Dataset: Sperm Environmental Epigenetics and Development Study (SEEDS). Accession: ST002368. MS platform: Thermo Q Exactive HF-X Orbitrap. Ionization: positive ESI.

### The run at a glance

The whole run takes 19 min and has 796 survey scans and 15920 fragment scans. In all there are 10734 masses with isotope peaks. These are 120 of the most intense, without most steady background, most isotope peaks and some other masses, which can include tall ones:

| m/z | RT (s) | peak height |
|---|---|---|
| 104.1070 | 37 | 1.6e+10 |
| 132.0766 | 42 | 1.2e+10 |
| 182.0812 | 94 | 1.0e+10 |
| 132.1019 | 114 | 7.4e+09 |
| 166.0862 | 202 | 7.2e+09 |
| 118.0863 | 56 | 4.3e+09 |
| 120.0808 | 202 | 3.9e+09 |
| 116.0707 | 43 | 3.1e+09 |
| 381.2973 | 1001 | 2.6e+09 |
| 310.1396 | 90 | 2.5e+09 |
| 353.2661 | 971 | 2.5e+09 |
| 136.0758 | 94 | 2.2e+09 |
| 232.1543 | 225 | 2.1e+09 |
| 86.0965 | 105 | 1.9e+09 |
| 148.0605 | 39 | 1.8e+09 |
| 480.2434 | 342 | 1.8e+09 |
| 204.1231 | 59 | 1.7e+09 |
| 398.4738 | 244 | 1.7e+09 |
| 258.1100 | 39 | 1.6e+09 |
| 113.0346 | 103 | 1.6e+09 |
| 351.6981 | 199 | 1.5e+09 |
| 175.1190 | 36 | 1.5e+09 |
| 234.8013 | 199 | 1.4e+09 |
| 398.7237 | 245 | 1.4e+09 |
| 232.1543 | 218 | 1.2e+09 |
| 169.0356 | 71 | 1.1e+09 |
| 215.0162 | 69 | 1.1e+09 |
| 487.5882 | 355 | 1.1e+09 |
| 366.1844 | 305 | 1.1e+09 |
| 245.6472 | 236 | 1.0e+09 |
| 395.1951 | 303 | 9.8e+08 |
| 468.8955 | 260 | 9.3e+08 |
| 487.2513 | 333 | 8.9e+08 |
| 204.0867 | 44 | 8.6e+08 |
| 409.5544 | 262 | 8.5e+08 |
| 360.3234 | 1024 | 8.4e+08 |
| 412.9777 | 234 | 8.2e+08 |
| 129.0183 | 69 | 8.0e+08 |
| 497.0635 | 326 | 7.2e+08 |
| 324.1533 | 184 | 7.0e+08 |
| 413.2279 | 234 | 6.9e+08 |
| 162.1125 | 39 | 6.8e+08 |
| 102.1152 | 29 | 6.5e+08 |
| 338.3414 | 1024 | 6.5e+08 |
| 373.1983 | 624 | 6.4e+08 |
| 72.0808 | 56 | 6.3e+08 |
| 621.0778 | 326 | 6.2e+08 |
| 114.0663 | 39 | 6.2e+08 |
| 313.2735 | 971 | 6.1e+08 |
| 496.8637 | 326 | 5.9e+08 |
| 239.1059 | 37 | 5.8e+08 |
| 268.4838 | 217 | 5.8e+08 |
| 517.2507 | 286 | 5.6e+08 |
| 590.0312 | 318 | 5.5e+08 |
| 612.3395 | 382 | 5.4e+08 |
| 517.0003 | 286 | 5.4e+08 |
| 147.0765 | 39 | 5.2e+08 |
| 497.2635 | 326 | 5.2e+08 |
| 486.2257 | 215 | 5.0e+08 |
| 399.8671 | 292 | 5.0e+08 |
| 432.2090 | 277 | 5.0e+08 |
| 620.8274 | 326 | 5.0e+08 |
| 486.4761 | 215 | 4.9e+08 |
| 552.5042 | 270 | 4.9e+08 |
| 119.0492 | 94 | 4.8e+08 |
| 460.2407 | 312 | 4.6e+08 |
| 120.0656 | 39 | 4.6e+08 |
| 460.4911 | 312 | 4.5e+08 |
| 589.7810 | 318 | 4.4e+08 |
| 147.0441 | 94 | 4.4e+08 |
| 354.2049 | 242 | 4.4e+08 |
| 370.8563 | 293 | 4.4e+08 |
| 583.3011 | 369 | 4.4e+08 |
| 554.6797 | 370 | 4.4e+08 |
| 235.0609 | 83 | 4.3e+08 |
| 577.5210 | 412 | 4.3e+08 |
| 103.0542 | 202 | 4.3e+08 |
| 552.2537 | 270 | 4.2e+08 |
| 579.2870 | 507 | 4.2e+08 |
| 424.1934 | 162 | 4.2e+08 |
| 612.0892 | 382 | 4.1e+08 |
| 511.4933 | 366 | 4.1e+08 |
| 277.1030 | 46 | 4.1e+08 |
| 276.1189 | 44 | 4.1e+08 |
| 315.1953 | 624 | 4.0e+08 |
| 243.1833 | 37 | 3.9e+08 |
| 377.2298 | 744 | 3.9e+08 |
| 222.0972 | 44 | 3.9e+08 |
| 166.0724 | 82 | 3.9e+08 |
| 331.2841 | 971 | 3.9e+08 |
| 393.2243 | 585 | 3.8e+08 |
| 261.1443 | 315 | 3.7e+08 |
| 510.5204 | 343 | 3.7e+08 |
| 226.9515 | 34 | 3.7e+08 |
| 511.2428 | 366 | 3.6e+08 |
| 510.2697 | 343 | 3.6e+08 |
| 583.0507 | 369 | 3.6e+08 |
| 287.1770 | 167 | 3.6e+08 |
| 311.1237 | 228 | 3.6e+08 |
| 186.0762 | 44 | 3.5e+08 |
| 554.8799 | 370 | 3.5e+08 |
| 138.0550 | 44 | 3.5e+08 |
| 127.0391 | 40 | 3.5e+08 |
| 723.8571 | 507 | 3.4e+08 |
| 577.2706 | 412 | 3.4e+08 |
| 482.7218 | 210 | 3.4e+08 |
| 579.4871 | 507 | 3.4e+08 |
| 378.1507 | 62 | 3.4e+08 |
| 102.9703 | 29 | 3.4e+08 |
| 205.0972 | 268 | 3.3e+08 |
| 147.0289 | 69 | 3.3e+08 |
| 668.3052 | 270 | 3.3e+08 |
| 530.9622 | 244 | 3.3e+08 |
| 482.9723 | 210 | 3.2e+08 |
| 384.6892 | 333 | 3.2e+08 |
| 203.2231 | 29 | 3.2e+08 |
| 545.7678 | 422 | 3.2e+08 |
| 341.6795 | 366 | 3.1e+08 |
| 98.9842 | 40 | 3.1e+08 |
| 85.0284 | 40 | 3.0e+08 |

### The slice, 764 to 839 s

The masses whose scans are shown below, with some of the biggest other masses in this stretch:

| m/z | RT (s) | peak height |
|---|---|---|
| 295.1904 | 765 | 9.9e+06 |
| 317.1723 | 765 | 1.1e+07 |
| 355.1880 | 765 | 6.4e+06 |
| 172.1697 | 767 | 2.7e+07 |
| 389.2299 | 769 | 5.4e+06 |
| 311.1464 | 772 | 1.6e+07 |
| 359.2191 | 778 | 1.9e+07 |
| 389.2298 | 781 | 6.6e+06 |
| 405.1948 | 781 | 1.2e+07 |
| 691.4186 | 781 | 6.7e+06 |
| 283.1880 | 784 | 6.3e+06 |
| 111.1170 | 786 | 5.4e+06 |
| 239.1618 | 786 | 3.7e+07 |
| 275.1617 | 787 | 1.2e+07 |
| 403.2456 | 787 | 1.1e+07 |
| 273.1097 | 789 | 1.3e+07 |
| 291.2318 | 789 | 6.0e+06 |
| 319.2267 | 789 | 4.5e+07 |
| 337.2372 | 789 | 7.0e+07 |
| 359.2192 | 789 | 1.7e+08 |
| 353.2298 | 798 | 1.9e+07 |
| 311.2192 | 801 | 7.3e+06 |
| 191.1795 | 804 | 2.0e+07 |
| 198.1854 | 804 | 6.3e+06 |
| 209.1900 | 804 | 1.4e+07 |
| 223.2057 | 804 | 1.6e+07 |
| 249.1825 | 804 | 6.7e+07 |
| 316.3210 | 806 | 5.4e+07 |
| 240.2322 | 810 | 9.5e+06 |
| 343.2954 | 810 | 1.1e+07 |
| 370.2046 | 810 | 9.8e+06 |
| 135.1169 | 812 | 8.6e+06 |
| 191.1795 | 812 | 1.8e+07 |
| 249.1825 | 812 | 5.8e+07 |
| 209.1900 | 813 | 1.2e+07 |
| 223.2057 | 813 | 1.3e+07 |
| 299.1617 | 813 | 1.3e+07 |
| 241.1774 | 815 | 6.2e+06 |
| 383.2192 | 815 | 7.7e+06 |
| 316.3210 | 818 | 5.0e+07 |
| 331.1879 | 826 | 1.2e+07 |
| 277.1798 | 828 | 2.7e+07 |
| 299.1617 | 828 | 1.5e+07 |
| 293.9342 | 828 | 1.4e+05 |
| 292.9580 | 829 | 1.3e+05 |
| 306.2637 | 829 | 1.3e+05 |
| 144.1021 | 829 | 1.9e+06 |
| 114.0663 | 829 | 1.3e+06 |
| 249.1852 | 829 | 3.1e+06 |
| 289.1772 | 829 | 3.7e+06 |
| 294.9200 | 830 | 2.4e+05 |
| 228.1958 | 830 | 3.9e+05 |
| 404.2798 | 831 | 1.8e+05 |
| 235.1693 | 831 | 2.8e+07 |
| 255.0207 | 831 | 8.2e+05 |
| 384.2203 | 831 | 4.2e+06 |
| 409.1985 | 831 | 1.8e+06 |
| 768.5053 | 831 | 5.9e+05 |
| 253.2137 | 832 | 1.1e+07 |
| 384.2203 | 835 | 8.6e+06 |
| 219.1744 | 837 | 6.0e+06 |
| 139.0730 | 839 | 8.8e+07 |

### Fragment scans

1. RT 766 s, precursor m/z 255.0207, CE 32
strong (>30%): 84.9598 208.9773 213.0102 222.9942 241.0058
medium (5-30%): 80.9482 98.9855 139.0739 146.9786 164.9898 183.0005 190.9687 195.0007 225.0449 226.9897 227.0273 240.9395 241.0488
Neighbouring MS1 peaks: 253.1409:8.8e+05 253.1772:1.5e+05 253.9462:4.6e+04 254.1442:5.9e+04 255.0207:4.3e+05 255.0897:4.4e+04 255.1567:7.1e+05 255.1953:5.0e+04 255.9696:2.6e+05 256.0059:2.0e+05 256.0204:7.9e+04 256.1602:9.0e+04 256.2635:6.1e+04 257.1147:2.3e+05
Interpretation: Reads as calcium adduct ion (CaC6H15O6S+). The spectrum may be mixed.

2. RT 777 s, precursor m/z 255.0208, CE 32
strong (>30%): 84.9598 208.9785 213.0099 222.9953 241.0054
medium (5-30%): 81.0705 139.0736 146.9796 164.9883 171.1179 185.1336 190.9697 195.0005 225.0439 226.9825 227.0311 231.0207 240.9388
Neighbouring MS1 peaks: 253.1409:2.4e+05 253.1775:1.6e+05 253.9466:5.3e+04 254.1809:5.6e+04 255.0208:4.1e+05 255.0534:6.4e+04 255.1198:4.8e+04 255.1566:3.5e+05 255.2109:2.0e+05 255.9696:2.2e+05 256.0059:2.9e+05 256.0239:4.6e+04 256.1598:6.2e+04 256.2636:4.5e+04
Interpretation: Reads as calcium adduct ion (CaC6H15O6S+). The spectrum may be mixed.

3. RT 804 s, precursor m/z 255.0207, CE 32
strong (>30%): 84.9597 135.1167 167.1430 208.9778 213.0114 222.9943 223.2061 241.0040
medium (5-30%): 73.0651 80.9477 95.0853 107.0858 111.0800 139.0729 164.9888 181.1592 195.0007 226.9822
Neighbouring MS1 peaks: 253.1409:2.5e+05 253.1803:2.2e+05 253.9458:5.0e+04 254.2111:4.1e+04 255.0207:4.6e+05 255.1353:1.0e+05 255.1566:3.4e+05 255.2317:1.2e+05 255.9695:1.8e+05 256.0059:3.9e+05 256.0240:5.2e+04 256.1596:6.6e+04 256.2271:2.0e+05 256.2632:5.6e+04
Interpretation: Losses from the precursor: CH4O to 222.9943, C2H2O to 213.0114, C2H6O to 208.9778. The spectrum may be mixed.

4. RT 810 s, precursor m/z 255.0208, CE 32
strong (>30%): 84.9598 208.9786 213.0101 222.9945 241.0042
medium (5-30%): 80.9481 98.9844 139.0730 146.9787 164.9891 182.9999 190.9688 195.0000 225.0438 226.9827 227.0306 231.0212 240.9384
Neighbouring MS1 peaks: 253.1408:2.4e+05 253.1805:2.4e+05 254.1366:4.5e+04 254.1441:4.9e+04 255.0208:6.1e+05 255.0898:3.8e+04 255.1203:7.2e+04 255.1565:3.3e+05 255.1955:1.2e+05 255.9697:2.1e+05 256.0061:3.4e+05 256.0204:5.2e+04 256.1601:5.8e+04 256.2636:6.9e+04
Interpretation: Reads as calcium adduct ion (CaC6H15O6S+).

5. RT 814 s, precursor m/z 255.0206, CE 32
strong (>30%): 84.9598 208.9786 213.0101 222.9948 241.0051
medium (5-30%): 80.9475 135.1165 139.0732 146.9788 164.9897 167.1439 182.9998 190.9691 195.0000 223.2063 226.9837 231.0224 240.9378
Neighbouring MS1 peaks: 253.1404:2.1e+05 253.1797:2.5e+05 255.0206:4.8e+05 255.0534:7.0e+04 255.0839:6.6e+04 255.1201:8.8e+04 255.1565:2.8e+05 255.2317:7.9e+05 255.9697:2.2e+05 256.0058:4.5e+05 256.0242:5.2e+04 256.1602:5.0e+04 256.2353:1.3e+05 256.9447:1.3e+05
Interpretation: Reads as calcium adduct ion (CaC6H15O6S+). The spectrum may be mixed.

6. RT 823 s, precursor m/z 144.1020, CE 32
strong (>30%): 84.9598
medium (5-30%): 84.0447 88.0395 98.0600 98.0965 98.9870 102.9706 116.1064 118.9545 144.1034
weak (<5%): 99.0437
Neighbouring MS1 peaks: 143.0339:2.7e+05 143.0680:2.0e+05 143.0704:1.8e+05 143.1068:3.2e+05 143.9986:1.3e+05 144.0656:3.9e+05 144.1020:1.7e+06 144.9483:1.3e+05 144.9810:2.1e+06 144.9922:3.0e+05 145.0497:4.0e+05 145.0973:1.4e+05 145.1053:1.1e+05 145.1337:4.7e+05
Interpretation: Composition C7H14NO2+; not identified further. Some main peaks are unassigned, so the spectrum may be mixed.

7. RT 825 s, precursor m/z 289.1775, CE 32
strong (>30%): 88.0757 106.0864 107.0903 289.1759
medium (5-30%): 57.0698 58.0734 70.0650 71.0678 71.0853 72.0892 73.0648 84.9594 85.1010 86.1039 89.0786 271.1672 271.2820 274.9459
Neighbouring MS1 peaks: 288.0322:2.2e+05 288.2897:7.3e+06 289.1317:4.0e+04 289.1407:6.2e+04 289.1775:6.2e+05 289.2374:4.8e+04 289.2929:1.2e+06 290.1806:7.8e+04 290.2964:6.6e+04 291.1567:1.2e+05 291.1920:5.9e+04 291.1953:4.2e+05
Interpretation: By mass alone: 106.0864 C4H12NO2+, 88.0757 C4H10NO+, 85.1010 C6H13+, 73.0648 C4H9O+, 71.0853 C5H11+, 70.0650 C4H8N+, 57.0698 C4H9+. Possible markers: 70.0650 (proline immonium). The spectrum may be mixed.

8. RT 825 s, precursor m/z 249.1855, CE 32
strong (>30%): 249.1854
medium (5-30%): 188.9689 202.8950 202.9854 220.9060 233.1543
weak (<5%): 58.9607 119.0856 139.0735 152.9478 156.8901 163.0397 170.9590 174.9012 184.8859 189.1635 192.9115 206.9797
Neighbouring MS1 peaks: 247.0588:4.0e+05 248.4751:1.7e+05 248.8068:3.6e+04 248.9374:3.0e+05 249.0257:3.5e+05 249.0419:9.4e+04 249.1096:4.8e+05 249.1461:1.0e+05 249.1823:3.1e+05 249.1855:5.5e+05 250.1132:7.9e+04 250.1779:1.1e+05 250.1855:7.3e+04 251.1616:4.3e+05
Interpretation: Composition C16H25O2+; not identified further. A better scan would help confirm this. The spectrum may be mixed.

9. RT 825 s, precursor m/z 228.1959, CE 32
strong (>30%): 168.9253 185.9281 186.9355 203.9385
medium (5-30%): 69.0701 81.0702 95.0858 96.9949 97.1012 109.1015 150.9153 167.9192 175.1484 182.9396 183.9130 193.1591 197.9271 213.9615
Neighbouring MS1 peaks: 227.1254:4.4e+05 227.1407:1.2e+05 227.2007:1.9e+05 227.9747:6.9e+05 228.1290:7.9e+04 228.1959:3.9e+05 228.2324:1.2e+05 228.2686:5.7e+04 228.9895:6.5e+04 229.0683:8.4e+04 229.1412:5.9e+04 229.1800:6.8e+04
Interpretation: Ion formula probably C13H26NO2+. The call may need more than this one scan. Some main peaks are unassigned, so the spectrum may be mixed. The spectrum may be mixed.

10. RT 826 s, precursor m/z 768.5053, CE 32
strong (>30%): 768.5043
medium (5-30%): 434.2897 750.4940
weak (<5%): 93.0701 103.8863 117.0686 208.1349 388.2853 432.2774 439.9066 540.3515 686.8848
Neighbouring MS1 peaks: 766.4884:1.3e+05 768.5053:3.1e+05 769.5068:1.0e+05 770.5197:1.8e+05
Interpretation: Losses from the precursor: H2O to 750.4940. By mass alone: 93.0701 C7H9+.

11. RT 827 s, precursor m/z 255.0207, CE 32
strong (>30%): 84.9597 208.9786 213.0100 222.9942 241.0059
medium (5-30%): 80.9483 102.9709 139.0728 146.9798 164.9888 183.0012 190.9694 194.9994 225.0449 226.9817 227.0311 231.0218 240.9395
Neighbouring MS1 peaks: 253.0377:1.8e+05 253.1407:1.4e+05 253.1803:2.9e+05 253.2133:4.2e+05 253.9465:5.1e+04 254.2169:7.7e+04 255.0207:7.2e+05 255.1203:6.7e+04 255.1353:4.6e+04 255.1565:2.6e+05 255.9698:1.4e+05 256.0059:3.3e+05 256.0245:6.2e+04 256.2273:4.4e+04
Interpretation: Reads as calcium adduct ion (CaC6H15O6S+).

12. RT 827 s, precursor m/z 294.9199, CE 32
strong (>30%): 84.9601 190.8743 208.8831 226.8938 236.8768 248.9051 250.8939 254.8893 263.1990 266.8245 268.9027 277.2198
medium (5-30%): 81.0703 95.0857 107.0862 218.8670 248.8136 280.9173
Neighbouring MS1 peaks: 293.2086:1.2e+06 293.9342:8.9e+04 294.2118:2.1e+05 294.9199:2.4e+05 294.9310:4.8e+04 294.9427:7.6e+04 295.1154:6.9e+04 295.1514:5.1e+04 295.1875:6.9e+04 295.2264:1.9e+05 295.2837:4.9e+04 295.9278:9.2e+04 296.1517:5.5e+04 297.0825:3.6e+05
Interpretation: Likely inorganic or metal-containing ion. The spectrum may be mixed.

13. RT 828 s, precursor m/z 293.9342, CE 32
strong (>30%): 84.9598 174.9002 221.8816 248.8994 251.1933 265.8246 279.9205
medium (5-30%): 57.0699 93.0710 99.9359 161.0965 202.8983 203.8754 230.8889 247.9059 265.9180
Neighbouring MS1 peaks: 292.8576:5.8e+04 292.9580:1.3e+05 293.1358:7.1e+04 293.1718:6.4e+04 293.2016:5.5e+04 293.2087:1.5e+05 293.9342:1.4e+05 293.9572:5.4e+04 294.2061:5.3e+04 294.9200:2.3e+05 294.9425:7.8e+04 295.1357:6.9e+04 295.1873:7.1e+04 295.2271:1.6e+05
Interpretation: Likely inorganic or metal-containing ion. The spectrum may be mixed.

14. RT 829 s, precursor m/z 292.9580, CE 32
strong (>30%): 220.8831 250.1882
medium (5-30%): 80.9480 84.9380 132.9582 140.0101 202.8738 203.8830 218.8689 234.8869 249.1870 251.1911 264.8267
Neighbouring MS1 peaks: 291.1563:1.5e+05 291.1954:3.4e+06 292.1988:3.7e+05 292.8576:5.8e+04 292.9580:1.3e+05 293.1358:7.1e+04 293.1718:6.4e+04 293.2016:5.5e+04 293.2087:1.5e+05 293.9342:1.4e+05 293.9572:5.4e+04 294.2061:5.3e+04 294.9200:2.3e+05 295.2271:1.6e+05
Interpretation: Likely inorganic or metal-containing ion. The spectrum may be mixed.

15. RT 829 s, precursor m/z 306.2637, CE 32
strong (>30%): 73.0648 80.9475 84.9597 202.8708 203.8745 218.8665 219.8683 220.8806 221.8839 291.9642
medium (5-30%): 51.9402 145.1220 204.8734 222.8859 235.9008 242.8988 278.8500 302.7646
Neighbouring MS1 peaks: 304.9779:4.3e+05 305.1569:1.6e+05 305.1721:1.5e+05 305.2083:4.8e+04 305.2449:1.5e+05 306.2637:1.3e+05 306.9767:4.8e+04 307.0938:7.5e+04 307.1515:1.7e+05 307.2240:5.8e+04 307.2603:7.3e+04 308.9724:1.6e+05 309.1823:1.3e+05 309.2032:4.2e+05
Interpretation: Ion formula probably C16H36NO4+. This ion alone may not settle the call. Some main peaks are unassigned, so the spectrum may be mixed.

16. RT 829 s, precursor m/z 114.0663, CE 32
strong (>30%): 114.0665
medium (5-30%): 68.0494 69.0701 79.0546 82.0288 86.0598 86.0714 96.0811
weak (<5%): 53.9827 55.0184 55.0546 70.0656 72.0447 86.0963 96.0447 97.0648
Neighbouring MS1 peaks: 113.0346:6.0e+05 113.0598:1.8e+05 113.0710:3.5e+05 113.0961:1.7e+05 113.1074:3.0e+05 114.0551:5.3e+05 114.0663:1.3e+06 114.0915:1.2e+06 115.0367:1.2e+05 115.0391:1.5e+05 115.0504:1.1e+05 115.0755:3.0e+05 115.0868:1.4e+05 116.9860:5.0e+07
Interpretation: Composition C4H8N3O+; not identified further. The spectrum may be mixed.

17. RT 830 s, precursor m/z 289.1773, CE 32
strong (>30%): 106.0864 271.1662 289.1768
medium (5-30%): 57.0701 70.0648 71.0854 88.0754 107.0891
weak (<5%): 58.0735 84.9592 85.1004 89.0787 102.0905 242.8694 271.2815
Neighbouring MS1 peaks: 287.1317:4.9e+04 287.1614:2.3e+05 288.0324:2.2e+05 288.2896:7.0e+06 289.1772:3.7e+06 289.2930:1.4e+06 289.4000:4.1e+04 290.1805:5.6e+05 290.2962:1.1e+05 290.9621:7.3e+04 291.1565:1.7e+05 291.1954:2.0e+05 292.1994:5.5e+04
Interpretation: Losses from the precursor: H2O to 271.1662. By mass alone: 106.0864 C4H12NO2+, 88.0754 C4H10NO+, 71.0854 C5H11+, 70.0648 C4H8N+, 57.0701 C4H9+. Possible markers: 70.0648 (proline immonium).

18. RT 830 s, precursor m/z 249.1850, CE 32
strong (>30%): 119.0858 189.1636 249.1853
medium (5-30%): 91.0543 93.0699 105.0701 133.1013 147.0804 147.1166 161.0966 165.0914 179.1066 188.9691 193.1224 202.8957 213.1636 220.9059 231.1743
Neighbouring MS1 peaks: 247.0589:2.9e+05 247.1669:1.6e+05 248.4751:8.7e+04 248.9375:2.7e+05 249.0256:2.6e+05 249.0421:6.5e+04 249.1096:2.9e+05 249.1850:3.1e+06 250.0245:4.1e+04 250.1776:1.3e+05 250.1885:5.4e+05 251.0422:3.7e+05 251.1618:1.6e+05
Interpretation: Composition C16H25O2+; not identified further.
Peaks:
91.0543 C7H7+ (loss of C9H18O2)
93.0699 C7H9+ (loss of C9H16O2)
105.0701 C8H9+ (loss of C8H16O2)
119.0858 C9H11+ (loss of C7H14O2)
133.1013 C10H13+ (loss of C6H12O2)
147.0804 C10H11O+ (loss of C6H14O)
147.1166 C11H15+ (loss of C5H10O2)
161.0966 C11H13O+ (loss of C5H12O)
165.0914 C10H13O2+ (loss of C6H12)
179.1066 C11H15O2+ (loss of C5H10)
189.1636 C14H21+ (loss of C2H4O2)
193.1224 C12H17O2+ (loss of C4H8)
213.1636 C16H21+ (loss of 2 H2O)
231.1743 C16H23O+ (loss of H2O)
249.1853 C16H25O2+ (precursor)

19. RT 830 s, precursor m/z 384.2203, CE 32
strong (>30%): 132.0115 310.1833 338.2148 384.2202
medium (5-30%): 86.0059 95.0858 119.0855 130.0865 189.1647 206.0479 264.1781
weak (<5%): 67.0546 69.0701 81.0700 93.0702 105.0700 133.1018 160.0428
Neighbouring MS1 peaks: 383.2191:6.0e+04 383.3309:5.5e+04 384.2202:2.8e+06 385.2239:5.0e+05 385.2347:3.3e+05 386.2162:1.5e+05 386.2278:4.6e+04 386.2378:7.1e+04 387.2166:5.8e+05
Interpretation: Ion C20H34NO4S+, likely [M+H]+ of C20H33NO4S; structure open.
Peaks:
67.0546 C5H7+
69.0701 C5H9+
81.0700 C6H9+
86.0059 C3H4NS+
93.0702 C7H9+
95.0858 C7H11+
105.0700 C8H9+
119.0855 C9H11+
130.0865 C6H12NO2+
132.0115 C4H6NO2S+
133.1018 C10H13+
160.0428 C6H10NO2S+
189.1647 C14H21+ (loss of C6H13NO4S)
206.0479 C7H12NO4S+ (loss of C13H22)
264.1781 C16H26NS+ (loss of C4H8O4)
310.1833 C17H28NO2S+ (loss of C3H6O2)
338.2148 C19H32NO2S+ (loss of CH2O2)
384.2202 C20H34NO4S+ (precursor)

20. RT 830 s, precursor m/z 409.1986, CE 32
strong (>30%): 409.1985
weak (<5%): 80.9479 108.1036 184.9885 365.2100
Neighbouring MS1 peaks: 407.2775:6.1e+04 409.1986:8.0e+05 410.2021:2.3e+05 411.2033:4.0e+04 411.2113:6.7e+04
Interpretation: Ion formula probably C23H30NaO5+.

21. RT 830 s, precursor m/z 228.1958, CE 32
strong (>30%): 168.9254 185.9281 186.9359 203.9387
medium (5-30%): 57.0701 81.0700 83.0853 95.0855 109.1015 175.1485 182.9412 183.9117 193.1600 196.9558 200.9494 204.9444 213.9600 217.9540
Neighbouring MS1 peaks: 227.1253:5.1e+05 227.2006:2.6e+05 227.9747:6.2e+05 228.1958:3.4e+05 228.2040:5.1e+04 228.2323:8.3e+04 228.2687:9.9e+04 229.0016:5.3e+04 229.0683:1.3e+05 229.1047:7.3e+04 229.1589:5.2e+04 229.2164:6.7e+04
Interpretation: Ion formula probably C13H26NO2+. Some main peaks are unassigned, so the spectrum may be mixed. The spectrum may be mixed.

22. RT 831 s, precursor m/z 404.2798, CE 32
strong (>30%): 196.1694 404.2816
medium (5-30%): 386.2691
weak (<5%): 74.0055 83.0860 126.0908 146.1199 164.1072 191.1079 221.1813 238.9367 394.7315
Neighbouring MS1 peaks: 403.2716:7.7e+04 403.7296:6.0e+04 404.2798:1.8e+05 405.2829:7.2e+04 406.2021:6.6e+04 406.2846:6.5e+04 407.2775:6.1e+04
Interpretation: Composition C24H38NO4+; not identified further.
Ranked candidates for C24H37NO4 [M+H]+:
COC1CC(=O)C23C(=O)NC(CC(C)C)C2C(C)C(C)=CC3C=C(C)CCC1O: 20%
other: 80%
Peaks:
83.0860 C6H11+
126.0908 C7H12NO+
164.1072 C10H14NO+
196.1694 C12H22NO+
386.2691 C24H36NO3+ (loss of H2O)
404.2816 C24H38NO4+ (precursor)

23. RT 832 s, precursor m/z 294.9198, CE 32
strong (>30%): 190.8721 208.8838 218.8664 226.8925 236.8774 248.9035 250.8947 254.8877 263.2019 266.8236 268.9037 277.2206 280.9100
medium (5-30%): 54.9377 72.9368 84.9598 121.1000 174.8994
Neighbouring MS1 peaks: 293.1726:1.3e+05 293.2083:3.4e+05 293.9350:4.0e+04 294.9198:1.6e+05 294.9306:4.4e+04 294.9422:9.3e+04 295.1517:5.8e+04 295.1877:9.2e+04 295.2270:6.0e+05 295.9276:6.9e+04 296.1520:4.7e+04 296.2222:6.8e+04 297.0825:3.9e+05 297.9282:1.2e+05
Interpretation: Likely inorganic or metal-containing ion. The spectrum may be mixed.

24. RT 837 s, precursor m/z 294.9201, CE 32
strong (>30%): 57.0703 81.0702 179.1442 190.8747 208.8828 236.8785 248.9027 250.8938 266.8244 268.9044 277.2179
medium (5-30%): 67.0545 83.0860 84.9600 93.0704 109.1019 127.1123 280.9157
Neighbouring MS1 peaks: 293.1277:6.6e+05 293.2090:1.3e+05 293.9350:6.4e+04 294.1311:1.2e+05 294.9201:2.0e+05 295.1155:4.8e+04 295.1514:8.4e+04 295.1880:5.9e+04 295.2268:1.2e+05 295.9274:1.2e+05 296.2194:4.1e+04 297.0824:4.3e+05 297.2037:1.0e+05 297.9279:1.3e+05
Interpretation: Likely inorganic or metal-containing ion. A better scan would help confirm this. The spectrum may be mixed.

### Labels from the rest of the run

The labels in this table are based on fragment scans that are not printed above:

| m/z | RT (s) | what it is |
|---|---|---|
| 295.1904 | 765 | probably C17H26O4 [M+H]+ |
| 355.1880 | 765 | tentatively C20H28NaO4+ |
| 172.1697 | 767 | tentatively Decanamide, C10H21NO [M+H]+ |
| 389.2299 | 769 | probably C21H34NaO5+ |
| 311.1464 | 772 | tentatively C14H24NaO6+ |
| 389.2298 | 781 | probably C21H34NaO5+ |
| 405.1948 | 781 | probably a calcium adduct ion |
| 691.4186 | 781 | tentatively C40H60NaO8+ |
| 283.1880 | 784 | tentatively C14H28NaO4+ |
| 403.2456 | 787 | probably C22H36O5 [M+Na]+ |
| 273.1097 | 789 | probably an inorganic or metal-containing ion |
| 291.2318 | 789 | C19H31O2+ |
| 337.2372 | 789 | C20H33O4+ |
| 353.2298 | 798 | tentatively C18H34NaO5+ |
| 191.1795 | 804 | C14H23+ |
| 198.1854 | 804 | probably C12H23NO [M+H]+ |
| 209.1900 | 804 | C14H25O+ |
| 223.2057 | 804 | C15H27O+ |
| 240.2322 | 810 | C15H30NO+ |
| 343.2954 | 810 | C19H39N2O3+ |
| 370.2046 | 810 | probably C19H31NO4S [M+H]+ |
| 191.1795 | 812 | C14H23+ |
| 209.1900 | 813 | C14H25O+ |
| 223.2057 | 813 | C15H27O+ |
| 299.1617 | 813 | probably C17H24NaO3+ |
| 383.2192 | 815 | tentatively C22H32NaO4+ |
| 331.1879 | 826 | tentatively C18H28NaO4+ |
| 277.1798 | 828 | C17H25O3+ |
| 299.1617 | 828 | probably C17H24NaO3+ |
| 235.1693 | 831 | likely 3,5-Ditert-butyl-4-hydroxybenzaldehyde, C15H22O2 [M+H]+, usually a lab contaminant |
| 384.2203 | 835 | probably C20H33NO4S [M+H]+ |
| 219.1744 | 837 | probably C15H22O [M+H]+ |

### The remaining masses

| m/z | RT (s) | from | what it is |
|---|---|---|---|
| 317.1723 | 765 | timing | probably [M+Na]+ of the molecule that gives 295.1904 (C17H26O4) |
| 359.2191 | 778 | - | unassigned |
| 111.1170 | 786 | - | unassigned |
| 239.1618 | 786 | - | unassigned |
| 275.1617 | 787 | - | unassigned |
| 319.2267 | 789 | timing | probably [M+H-H2O]+ of the molecule that gives 337.2372 (C20H32O4) |
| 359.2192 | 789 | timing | probably [M+Na]+ of the molecule that gives 337.2372 (C20H32O4) |
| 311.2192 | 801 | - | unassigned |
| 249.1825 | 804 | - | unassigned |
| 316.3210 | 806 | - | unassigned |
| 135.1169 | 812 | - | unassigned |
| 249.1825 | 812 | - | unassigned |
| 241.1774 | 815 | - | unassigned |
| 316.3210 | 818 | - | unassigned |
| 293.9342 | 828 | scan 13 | probably an inorganic or metal-containing ion |
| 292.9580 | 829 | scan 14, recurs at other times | probably an inorganic or metal-containing ion (perhaps background, or a peak's tail) |
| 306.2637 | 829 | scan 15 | tentatively C16H36NO4+ (the spectrum may be mixed) |
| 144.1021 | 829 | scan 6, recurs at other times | probably C7H14NO2+ (the spectrum may be mixed) (perhaps background, or a peak's tail) |
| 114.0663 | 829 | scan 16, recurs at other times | probably C4H8N3O+ (the spectrum may be mixed) (perhaps background, or a peak's tail) |
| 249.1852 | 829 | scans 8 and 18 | probably C16H25O2+ (the spectrum may be mixed) |
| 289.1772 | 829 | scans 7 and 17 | unassigned |
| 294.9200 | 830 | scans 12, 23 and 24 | probably an inorganic or metal-containing ion |
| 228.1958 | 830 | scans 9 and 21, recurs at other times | tentatively C13H26NO2+ (the spectrum may be mixed) (perhaps background, or a peak's tail) |
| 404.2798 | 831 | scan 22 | C24H38NO4+ |
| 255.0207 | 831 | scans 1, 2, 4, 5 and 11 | probably a calcium adduct ion |
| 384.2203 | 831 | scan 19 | probably C20H33NO4S [M+H]+ |
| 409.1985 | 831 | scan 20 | tentatively C23H30NaO5+ |
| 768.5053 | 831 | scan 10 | unassigned |
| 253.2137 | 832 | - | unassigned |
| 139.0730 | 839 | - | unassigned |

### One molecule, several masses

- At 765 s, 2 masses probably come from one molecule, C17H26O4: 295.1904 [M+H]+ and 317.1723 [M+Na]+.
- At 789 s, 3 masses probably come from one molecule, C20H32O4: 337.2372 [M+H]+, 359.2192 [M+Na]+ and 319.2267 [M+H-H2O]+.